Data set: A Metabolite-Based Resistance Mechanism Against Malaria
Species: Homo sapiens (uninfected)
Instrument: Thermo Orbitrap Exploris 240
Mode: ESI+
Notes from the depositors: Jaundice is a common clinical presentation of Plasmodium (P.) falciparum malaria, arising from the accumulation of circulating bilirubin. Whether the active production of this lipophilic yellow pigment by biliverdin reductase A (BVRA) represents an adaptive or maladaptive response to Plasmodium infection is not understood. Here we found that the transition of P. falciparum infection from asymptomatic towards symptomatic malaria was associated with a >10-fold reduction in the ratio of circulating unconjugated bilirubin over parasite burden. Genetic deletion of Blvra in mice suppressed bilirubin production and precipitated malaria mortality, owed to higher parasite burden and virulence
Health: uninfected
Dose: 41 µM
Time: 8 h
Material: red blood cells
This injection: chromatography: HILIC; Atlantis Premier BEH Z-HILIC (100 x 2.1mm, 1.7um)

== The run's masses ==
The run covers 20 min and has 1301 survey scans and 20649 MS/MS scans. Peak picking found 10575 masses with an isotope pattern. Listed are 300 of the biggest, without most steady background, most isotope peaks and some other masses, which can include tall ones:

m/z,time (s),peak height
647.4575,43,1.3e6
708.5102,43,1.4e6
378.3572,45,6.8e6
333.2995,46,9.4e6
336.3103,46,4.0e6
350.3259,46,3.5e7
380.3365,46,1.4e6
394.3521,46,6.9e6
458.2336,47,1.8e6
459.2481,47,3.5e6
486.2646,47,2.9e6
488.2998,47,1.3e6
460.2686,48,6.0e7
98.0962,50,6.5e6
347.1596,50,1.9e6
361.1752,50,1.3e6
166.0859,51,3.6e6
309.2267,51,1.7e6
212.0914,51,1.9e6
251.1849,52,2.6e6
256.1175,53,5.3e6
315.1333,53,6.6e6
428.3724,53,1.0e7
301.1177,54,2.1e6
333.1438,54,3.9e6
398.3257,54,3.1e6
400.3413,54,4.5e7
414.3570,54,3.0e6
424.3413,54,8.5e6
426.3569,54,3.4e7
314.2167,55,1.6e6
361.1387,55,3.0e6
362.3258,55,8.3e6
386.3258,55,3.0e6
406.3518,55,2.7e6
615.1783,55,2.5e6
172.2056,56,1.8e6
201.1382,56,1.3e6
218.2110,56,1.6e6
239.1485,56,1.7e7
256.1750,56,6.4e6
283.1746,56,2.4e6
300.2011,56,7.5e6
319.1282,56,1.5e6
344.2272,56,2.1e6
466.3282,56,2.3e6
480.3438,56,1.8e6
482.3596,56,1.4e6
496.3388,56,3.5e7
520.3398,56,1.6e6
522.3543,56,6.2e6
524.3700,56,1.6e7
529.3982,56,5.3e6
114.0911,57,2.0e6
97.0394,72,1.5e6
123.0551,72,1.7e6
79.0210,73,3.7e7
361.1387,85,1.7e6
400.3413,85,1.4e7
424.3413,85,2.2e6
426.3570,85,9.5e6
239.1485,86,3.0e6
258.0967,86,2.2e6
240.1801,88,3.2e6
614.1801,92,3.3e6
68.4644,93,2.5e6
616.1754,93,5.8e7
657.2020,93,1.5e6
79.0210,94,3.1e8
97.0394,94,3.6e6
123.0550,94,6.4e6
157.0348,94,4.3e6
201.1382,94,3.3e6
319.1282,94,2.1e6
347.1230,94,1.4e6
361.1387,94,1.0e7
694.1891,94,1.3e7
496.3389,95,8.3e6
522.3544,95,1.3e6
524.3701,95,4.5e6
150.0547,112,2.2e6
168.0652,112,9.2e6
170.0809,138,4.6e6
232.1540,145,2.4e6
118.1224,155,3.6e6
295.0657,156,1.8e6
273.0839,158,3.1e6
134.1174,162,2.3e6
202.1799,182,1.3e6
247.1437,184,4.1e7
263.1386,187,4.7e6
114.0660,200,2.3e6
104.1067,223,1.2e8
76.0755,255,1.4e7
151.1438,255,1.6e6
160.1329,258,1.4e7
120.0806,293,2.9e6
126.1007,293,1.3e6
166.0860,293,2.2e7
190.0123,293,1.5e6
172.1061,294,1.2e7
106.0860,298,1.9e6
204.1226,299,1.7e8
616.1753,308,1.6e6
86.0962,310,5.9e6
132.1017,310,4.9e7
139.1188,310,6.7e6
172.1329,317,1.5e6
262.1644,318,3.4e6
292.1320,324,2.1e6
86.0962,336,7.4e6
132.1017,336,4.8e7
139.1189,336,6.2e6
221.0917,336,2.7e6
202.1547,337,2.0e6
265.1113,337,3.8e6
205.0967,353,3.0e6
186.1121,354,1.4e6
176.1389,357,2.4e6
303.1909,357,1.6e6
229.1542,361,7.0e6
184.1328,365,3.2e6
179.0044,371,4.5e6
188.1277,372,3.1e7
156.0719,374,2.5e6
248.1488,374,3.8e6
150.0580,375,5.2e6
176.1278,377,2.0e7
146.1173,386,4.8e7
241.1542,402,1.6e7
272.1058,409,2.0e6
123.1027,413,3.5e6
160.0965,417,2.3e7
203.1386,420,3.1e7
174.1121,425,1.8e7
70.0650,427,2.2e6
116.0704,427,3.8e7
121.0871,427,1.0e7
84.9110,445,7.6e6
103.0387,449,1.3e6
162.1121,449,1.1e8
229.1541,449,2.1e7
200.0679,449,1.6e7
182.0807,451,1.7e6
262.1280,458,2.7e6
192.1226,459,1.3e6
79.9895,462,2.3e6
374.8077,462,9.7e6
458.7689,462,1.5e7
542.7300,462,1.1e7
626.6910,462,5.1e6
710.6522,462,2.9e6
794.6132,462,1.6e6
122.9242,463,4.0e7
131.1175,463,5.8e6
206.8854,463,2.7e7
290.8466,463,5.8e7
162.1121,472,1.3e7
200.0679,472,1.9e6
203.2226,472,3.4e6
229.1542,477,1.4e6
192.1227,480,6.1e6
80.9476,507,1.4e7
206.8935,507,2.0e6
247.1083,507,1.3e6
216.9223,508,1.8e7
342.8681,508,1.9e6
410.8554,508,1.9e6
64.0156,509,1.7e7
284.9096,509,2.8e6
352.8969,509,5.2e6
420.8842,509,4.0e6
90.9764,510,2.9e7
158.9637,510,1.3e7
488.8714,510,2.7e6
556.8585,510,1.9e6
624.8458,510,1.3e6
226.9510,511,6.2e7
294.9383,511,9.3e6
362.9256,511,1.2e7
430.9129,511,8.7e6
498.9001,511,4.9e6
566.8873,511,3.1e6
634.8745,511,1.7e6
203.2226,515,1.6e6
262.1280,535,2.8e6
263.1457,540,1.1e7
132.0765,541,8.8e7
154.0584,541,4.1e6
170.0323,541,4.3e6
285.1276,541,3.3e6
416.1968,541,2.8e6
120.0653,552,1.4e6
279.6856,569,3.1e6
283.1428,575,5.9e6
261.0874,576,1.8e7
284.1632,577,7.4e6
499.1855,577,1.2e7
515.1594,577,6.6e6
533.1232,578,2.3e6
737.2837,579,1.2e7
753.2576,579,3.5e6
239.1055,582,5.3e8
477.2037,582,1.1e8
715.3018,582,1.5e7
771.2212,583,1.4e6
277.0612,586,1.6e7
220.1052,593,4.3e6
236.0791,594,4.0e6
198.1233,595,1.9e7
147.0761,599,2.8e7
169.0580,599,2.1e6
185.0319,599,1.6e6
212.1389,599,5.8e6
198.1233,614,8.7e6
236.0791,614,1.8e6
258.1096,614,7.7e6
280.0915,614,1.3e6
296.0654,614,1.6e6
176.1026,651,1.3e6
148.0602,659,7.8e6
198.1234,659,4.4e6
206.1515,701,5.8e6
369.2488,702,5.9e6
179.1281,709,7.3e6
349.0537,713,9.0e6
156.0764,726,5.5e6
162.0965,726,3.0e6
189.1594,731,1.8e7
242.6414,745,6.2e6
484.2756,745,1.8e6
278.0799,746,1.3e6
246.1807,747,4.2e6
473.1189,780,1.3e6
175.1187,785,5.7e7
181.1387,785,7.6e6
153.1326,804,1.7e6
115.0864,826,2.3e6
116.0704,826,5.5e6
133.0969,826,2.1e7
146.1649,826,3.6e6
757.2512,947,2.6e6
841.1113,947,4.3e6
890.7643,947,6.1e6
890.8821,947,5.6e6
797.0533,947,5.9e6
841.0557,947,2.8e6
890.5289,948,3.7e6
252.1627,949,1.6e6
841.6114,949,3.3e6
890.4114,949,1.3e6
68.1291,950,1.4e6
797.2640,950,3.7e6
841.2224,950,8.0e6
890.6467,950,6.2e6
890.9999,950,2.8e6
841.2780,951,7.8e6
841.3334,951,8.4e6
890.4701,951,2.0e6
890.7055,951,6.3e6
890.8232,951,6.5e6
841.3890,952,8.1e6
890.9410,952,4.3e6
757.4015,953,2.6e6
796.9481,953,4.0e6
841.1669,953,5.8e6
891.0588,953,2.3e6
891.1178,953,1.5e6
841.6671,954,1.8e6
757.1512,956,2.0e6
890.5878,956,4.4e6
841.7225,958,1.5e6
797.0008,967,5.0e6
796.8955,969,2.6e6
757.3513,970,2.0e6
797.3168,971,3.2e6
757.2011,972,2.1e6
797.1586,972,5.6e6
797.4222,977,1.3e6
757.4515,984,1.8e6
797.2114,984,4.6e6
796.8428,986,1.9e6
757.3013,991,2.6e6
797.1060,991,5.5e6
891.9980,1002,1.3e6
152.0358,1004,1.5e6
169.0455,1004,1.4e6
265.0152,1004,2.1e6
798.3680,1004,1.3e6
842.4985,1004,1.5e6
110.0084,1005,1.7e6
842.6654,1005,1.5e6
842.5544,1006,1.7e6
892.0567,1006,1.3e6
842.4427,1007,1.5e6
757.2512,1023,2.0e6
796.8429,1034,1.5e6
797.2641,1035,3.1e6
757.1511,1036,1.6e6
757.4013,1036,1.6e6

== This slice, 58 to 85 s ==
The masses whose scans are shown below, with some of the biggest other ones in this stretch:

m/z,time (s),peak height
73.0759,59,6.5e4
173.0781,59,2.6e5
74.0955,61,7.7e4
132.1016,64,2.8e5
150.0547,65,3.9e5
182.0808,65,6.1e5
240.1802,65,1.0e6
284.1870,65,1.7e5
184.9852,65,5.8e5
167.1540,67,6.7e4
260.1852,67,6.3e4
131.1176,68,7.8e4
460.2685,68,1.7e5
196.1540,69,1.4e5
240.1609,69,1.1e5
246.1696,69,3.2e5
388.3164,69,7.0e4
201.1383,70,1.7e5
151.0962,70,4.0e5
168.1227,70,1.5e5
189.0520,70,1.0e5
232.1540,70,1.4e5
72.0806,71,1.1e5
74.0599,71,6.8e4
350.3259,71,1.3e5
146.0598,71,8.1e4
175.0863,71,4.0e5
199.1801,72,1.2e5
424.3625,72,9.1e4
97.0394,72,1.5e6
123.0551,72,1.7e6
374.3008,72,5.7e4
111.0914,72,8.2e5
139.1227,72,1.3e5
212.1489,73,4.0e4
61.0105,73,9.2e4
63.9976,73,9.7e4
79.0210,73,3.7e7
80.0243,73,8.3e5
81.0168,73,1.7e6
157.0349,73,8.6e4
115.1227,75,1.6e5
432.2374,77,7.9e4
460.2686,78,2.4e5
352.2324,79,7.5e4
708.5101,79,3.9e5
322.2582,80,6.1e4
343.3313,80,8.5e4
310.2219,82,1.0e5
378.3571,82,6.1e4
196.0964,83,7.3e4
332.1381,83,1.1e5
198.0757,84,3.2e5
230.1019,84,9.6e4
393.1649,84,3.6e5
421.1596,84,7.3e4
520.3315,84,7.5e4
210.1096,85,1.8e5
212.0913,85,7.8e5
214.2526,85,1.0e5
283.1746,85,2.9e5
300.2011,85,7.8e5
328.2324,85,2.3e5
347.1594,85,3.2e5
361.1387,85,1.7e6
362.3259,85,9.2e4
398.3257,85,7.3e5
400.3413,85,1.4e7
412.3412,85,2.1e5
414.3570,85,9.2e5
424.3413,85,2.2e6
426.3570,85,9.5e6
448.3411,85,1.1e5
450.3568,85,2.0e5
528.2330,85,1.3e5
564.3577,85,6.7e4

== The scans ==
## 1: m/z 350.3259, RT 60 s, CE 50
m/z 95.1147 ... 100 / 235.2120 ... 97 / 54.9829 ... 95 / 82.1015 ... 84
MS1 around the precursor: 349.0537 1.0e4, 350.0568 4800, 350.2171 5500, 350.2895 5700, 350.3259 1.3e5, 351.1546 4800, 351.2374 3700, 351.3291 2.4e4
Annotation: Composition C19H44NO4+; not identified further. This scan alone may not settle the call. Some main peaks are unassigned, so the spectrum may be mixed.

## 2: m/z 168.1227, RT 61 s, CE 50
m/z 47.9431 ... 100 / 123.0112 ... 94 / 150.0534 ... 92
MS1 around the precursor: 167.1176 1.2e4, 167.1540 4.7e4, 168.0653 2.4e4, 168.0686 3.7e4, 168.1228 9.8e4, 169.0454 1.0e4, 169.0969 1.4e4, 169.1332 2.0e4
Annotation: Tentative composition C6H18NO4+. This scan alone may not settle the call. Some main peaks are unassigned, so the spectrum may be mixed.

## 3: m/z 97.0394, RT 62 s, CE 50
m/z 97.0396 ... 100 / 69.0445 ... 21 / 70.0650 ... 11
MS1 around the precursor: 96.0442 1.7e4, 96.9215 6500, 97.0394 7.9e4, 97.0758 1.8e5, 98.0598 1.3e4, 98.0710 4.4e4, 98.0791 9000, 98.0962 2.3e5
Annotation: C4H5N2O+; most likely C4H4N2O as [M+H]+. No structure assigned. Confidence 0.85. The spectrum may be mixed.
Peak assignments: m/z 97.0396 C4H5N2O+ precursor; m/z 69.0445 C3H5N2+ loss of CO
Chance of each structure for C4H4N2O [M+H]+: 1H-imidazole-5-carbaldehyde, O=Cc1cnc[nH]1: 10%; Pyrimidone, Oc1ncccn1: 9%; other: 81%

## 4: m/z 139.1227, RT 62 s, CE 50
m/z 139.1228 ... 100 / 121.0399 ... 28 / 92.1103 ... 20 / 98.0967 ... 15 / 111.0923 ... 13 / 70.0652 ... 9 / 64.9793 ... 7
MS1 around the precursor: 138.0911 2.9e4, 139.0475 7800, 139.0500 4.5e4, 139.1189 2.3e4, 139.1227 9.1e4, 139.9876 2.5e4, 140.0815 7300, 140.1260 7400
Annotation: Composition C8H15N2+; not identified further.

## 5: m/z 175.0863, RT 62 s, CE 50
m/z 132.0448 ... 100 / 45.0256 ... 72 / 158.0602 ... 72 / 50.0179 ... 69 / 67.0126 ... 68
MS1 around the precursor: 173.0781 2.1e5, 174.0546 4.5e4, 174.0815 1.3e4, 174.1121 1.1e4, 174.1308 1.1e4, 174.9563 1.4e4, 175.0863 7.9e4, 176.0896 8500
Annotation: C10H11N2O+; most likely C10H10N2O as [M+H]+. No structure assigned. Some main peaks are unassigned, so the spectrum may be mixed.

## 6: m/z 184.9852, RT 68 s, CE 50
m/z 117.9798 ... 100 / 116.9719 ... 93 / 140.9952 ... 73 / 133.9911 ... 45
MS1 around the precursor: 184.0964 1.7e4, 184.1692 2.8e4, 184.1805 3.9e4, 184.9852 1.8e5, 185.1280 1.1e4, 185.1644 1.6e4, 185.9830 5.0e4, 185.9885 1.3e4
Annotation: Likely inorganic or metal-containing ion. This scan alone may not settle the call. Confidence 0.78.

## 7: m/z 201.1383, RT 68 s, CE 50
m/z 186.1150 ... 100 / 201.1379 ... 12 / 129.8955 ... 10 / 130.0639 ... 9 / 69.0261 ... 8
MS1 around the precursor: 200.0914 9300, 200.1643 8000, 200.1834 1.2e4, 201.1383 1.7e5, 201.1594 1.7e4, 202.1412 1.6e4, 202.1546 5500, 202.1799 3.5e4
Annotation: Composition C13H17N2+; not identified further. Confidence 0.95.
Peak assignments: m/z 201.1379 C13H17N2+ precursor; m/z 186.1150 C12H14N2+•
Chance of each structure for C13H18N2O [M+H-H2O]+: 5-MeO-DMT, COc1ccc2[nH]cc(CCN(C)C)c2c1: 20%; other: 80%

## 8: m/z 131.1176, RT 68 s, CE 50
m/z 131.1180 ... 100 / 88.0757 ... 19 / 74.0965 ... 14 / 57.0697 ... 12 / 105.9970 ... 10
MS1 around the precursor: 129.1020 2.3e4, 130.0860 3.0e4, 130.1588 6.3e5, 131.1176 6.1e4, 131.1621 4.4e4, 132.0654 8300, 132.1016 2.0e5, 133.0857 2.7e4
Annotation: C6H15N2O+; most likely C6H14N2O as [M+H]+. No structure assigned. Confidence 0.77.
Peak assignments: m/z 131.1180 C6H15N2O+ precursor; m/z 88.0757 C4H10NO+ loss of C2H5N; m/z 74.0965 C4H12N+ loss of C2H3NO; m/z 57.0697 C4H9+ loss of C2H6N2O
Chance of each structure for C6H14N2O [M+H]+: N-[(2-methylpropylamino)methyl]formamide, CC(C)CNCNC=O: 10%; other: 90%

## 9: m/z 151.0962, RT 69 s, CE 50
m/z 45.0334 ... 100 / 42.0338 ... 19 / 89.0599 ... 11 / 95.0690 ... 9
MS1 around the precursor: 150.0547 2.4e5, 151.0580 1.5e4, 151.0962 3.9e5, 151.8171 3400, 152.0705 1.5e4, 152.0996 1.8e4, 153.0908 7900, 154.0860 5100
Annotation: [M+H]+ of C6H14O4; best candidate, uncertain: Triethylene glycol, OCCOCCOCCO. Confidence 0.55. Likely class: Organooxygen compounds.
Peak assignments: m/z 89.0599 C4H9O2+ loss of C2H6O2; m/z 45.0334 C2H5O+ loss of C4H10O3
Chance of each structure for C6H14O4 [M+H]+: Triethylene glycol, OCCOCCOCCO: 55%; other: 45%

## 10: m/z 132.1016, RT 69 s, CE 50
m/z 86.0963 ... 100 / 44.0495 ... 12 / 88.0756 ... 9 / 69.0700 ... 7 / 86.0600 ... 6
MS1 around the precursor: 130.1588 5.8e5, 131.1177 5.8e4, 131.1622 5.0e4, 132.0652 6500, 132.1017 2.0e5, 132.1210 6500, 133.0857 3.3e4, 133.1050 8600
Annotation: [M+H]+ of C6H13NO2; probably Leucine, CC(C)CC(N)C(=O)O or a near isomer. Confidence 0.82. Likely class: Carboxylic acids and derivatives.
Peak assignments: m/z 88.0756 C4H10NO+ loss of C2H4O; m/z 86.0963 C5H12N+ loss of CH2O2; m/z 86.0600 C4H8NO+ loss of C2H6O; m/z 69.0700 C5H9+ loss of CH5NO2; m/z 44.0495 C2H6N+ loss of C4H8O2

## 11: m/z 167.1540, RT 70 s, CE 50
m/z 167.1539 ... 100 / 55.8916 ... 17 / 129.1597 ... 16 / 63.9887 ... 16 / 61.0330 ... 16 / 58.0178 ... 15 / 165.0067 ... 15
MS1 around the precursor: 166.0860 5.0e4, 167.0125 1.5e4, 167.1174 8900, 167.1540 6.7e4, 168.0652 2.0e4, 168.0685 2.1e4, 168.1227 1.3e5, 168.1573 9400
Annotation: Tentative composition C10H19N2+. This scan alone may not settle the call.

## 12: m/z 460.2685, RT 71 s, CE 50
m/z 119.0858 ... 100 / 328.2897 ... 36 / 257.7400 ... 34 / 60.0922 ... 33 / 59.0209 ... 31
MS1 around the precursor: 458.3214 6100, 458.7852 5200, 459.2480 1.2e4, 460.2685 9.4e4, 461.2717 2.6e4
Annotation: Tentative composition C26H38NO6+. Some main peaks are unassigned, so the spectrum may be mixed.

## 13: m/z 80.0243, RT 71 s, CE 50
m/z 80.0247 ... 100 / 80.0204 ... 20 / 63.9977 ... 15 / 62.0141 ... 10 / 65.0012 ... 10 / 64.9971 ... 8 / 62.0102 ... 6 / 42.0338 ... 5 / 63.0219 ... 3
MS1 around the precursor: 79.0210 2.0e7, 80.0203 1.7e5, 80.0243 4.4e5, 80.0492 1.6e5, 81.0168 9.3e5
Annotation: Composition C2H7OS+; not identified further. What was isolated is the M+1 isotope of that ion.

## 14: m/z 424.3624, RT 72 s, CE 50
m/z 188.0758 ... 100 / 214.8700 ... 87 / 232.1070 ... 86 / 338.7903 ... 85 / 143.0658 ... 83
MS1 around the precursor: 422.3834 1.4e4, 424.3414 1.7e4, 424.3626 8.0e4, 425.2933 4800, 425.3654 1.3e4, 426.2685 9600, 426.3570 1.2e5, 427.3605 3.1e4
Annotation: Tentative composition C22H50NO6+. This scan alone may not settle the call. Some main peaks are unassigned, so the spectrum may be mixed.

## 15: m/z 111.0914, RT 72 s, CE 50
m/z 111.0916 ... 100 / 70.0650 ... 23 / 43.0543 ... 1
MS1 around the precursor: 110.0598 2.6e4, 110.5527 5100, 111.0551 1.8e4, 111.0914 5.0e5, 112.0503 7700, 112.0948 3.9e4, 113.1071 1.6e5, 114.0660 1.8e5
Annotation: Composition C6H11N2+; not identified further. This scan alone may not settle the call. Confidence 0.97.
Peak assignments: m/z 111.0916 C6H11N2+ precursor; m/z 70.0650 C4H8N+ loss of C2H3N; m/z 43.0543 C3H7+ loss of C3H4N2

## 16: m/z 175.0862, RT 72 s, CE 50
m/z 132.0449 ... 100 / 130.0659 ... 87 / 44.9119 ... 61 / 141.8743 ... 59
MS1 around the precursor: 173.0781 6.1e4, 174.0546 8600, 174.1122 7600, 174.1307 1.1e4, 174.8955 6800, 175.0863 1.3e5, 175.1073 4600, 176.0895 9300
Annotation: C10H11N2O+; most likely C10H10N2O as [M+H]+. No structure assigned. This scan alone may not settle the call. Confidence 0.83.
Peak assignments: m/z 132.0449 C8H6NO+ loss of C2H5N; m/z 130.0659 C9H8N+ loss of CH3NO
Chance of each structure for C10H10N2O [M+H]+: 1,3-dihydro-5-methyl-2h-1,4-benzodiazepen-2-one, CC1=NCC(O)=Nc2ccccc21: 12%; other: 88%

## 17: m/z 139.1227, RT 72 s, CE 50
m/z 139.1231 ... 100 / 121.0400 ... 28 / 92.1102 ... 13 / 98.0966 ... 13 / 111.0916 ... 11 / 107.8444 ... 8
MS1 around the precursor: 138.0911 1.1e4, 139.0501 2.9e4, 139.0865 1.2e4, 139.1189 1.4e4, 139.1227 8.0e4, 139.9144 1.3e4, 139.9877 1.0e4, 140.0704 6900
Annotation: Composition C8H15N2+; not identified further.

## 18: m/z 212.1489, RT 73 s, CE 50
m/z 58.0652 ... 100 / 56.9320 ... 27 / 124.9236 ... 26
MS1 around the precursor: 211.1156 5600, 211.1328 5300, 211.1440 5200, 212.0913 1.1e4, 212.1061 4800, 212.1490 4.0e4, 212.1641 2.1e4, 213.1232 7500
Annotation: Tentative composition C8H22NO5+. This scan alone may not settle the call. Confidence 0.84.
Peak assignments: m/z 58.0652 C3H8N+

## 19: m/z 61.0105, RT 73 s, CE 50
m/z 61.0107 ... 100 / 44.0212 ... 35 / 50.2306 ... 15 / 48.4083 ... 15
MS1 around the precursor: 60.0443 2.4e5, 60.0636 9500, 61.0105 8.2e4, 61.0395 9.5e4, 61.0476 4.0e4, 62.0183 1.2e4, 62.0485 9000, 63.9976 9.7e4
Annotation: Tentative composition C2H5S+. This ion alone may not settle the call. The spectrum may be mixed.

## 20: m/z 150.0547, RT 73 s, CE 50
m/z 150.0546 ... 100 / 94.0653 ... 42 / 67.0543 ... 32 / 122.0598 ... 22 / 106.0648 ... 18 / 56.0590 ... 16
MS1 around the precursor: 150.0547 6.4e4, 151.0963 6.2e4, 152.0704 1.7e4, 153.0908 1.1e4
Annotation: Composition C8H8NO2+; not identified further. Confidence 1.00.
Peak assignments: m/z 150.0546 C8H8NO2+ precursor; m/z 122.0598 C7H8NO+ loss of CO; m/z 106.0648 C7H8N+ loss of CO2; m/z 94.0653 C6H8N+ loss of C2O2; m/z 67.0543 C5H7+ loss of C3HNO2

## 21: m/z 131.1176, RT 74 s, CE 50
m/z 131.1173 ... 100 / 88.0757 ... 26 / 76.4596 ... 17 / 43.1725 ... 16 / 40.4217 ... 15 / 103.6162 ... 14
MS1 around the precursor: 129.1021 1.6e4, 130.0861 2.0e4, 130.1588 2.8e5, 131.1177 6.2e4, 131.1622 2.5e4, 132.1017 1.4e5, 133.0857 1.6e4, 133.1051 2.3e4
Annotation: Composition C6H15N2O+; not identified further. This scan alone may not settle the call.

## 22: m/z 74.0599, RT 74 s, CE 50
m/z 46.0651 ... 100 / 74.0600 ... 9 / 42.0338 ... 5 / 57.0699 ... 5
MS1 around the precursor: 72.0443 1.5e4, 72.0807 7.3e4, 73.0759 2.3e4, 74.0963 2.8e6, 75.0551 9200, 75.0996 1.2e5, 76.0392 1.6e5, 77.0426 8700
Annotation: C3H8NO+; most likely C3H7NO as [M+H]+. No structure assigned. Confidence 0.83. The spectrum may be mixed.
Peak assignments: m/z 74.0600 C3H8NO+ precursor; m/z 46.0651 C2H8N+ loss of CO; m/z 42.0338 C2H4N+ loss of CH4O
Chance of each structure for C3H7NO [M+H]+: Dimethylformamide, CN(C)C=O: 38%; N-Methylacetamide, CNC(C)=O: 8%; 2-methyloxiran-2-amine, CC1(N)CO1: 8%; other: 46%

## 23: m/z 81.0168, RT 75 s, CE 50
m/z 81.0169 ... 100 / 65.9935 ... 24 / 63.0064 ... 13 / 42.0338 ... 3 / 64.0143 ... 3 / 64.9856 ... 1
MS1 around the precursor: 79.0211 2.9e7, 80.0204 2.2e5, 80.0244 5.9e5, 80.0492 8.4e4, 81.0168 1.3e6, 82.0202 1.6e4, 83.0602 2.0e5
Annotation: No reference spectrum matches. No formula scored well. Mass differences fit H2O to 63.0064. Fragments with one fitting formula: 42.0338 C2H4N+.

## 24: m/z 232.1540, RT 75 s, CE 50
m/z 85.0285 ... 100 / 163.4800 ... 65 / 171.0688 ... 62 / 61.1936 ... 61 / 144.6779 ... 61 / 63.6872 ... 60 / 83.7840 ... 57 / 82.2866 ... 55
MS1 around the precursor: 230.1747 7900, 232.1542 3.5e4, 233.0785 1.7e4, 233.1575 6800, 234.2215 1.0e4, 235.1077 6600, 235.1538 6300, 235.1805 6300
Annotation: Composition C11H22NO4+; not identified further. This scan alone may not settle the call. Some main peaks are unassigned, so the spectrum may be mixed.

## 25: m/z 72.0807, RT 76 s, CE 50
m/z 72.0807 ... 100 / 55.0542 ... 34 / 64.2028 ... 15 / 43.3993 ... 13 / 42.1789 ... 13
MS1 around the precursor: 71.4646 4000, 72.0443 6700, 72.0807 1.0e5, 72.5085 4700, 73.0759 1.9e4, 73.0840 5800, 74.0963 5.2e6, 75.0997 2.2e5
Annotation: Composition C4H10N+; not identified further. This scan alone may not settle the call.

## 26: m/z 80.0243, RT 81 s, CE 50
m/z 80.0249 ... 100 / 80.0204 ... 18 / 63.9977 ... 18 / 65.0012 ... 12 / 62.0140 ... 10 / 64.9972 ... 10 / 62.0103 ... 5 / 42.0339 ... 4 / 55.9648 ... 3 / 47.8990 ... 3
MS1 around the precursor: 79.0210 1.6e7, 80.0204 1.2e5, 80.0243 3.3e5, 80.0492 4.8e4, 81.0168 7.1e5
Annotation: Composition C2H7OS+; not identified further. What was isolated is the M+1 isotope of that ion.

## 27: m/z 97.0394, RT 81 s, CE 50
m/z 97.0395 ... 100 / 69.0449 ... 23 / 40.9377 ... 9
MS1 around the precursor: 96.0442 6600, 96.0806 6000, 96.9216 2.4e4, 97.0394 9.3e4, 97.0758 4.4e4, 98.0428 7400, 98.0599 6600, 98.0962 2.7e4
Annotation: C4H5N2O+; most likely C4H4N2O as [M+H]+. No structure assigned. This scan alone may not settle the call. Confidence 0.83.
Peak assignments: m/z 97.0395 C4H5N2O+ precursor; m/z 69.0449 C3H5N2+ loss of CO
Chance of each structure for C4H4N2O [M+H]+: Pyrimidone, Oc1ncccn1: 29%; other: 71%

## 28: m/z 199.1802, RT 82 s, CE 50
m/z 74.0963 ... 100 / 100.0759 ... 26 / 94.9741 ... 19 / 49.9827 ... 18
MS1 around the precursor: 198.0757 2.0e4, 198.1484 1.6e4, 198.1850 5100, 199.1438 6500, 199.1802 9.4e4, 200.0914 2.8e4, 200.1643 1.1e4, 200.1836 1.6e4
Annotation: C11H23N2O+; most likely C11H22N2O as [M+H]+. No structure assigned. Confidence 0.71. Likely class: Organic carbonic acids and derivatives.
Peak assignments: m/z 100.0759 C5H10NO+ loss of C6H13N; m/z 74.0963 C4H12N+ loss of C7H11NO
Chance of each structure for C11H22N2O [M+H]+: 3-cyclohexyl-1,1-diethylurea, CCN(CC)C(=O)NC1CCCCC1: 37%; other: 63%

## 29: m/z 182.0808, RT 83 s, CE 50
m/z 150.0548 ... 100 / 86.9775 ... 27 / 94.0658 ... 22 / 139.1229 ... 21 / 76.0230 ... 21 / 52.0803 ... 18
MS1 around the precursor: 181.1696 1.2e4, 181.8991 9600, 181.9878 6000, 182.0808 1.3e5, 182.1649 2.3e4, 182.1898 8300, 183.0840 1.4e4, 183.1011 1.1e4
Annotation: C9H12NO3+; most likely C9H11NO3 as [M+H]+. No structure assigned. This scan alone may not settle the call. Confidence 0.73.
Peak assignments: m/z 150.0548 C8H8NO2+ loss of CH4O; m/z 94.0658 C6H8N+ loss of C3H4O3

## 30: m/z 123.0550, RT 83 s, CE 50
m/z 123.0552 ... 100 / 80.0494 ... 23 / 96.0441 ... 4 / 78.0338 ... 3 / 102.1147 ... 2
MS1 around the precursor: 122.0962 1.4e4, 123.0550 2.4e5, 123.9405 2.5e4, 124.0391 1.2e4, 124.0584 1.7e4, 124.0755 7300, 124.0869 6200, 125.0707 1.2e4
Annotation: [M+H]+ of C6H6N2O; probably Nicotinamide, NC(=O)c1cccnc1 or a near isomer. Confidence 0.72. Likely class: Pyridines and derivatives.
Peak assignments: m/z 123.0552 C6H7N2O+ precursor; m/z 96.0441 C5H6NO+ loss of HCN; m/z 80.0494 C5H6N+ loss of HNCO; m/z 78.0338 C5H4N+ loss of CH3NO
Chance of each structure for C6H6N2O [M+H]+: Nicotinamide, NC(=O)c1cccnc1: 44%; other: 56%

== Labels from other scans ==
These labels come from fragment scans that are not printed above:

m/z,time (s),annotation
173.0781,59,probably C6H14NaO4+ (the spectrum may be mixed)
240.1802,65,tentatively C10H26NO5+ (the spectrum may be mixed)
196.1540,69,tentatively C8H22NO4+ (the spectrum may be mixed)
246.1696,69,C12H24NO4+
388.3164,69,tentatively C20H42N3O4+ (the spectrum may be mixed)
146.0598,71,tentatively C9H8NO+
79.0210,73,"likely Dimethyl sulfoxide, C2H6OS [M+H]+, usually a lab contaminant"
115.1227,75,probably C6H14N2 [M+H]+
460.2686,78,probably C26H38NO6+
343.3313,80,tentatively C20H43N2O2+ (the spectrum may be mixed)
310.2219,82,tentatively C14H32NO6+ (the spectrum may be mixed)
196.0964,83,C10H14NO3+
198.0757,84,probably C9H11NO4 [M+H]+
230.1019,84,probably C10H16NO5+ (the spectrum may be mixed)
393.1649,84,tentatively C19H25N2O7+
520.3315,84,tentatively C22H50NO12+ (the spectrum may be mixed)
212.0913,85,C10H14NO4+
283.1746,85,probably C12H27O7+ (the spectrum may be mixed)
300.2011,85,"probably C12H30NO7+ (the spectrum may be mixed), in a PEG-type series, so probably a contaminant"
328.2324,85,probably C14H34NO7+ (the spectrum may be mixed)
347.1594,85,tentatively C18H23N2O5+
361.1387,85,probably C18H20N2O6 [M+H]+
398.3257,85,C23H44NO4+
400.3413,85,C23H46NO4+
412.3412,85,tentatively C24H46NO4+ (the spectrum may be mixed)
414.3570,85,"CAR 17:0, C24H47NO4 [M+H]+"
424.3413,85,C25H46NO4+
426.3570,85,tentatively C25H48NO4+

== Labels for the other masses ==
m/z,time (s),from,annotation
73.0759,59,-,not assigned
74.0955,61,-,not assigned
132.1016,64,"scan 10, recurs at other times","likely Leucine or an isomer, C6H13NO2 [M+H]+ (perhaps background, or a peak's tail)"
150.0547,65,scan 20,C8H8NO2+
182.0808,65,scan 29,probably C9H11NO3 [M+H]+
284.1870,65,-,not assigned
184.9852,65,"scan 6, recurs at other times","probably an inorganic or metal-containing ion (perhaps background, or a peak's tail)"
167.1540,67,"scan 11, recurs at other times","tentatively C10H19N2+ (perhaps background, or a peak's tail)"
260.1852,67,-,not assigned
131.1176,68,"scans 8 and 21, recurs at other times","probably C6H14N2O [M+H]+ (perhaps background, or a peak's tail)"
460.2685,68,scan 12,tentatively C26H38NO6+ (the spectrum may be mixed)
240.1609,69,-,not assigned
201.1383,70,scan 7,C13H17N2+
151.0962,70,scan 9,"tentatively Triethylene glycol, C6H14O4 [M+H]+, usually a lab contaminant"
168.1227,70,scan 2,tentatively C6H18NO4+ (the spectrum may be mixed)
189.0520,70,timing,"probably [M+K]+ of the molecule that gives 151.0962 (tentatively Triethylene glycol), usually a lab contaminant"
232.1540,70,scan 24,probably C11H22NO4+ (the spectrum may be mixed)
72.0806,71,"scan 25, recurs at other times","probably C4H10N+ (perhaps background, or a peak's tail)"
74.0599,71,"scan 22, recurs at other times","probably C3H7NO [M+H]+ (the spectrum may be mixed) (perhaps background, or a peak's tail)"
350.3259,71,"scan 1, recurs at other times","probably C19H44NO4+ (the spectrum may be mixed) (perhaps background, or a peak's tail)"
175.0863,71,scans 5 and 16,probably C10H10N2O [M+H]+ (the spectrum may be mixed)
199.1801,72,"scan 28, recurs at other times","probably C11H22N2O [M+H]+ (perhaps background, or a peak's tail)"
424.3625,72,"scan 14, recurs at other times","tentatively C22H50NO6+ (the spectrum may be mixed) (perhaps background, or a peak's tail)"
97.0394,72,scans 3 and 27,probably C4H4N2O [M+H]+ (the spectrum may be mixed)
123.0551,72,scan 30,"likely Nicotinamide or an isomer, C6H6N2O [M+H]+"
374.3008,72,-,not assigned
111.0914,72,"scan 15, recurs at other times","probably C6H11N2+ (perhaps background, or a peak's tail)"
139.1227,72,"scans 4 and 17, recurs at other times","probably C8H15N2+ (perhaps background, or a peak's tail)"
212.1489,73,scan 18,tentatively C8H22NO5+
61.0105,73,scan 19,tentatively C2H5S+ (the spectrum may be mixed)
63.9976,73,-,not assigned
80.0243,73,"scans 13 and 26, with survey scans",probably an isotope peak of 79.0210
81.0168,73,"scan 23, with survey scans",probably an isotope peak of 79.0210
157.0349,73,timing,"probably [2M+H]+ of the molecule that gives 79.0210 (likely Dimethyl sulfoxide), usually a lab contaminant"
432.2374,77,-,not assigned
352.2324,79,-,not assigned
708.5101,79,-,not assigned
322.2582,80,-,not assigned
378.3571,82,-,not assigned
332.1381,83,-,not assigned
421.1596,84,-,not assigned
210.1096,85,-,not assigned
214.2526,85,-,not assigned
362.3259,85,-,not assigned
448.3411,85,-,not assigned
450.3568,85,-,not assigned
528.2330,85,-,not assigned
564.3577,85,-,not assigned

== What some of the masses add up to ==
- At 70 s, 2 masses probably come from one molecule, tentatively Triethylene glycol (C6H14O4), usually a lab contaminant: 151.0962 [M+H]+ and 189.0520 [M+K]+.
- At 73 s, 2 masses probably come from one molecule, likely Dimethyl sulfoxide (C2H6OS), usually a lab contaminant: 79.0210 [M+H]+ and 157.0349 [2M+H]+.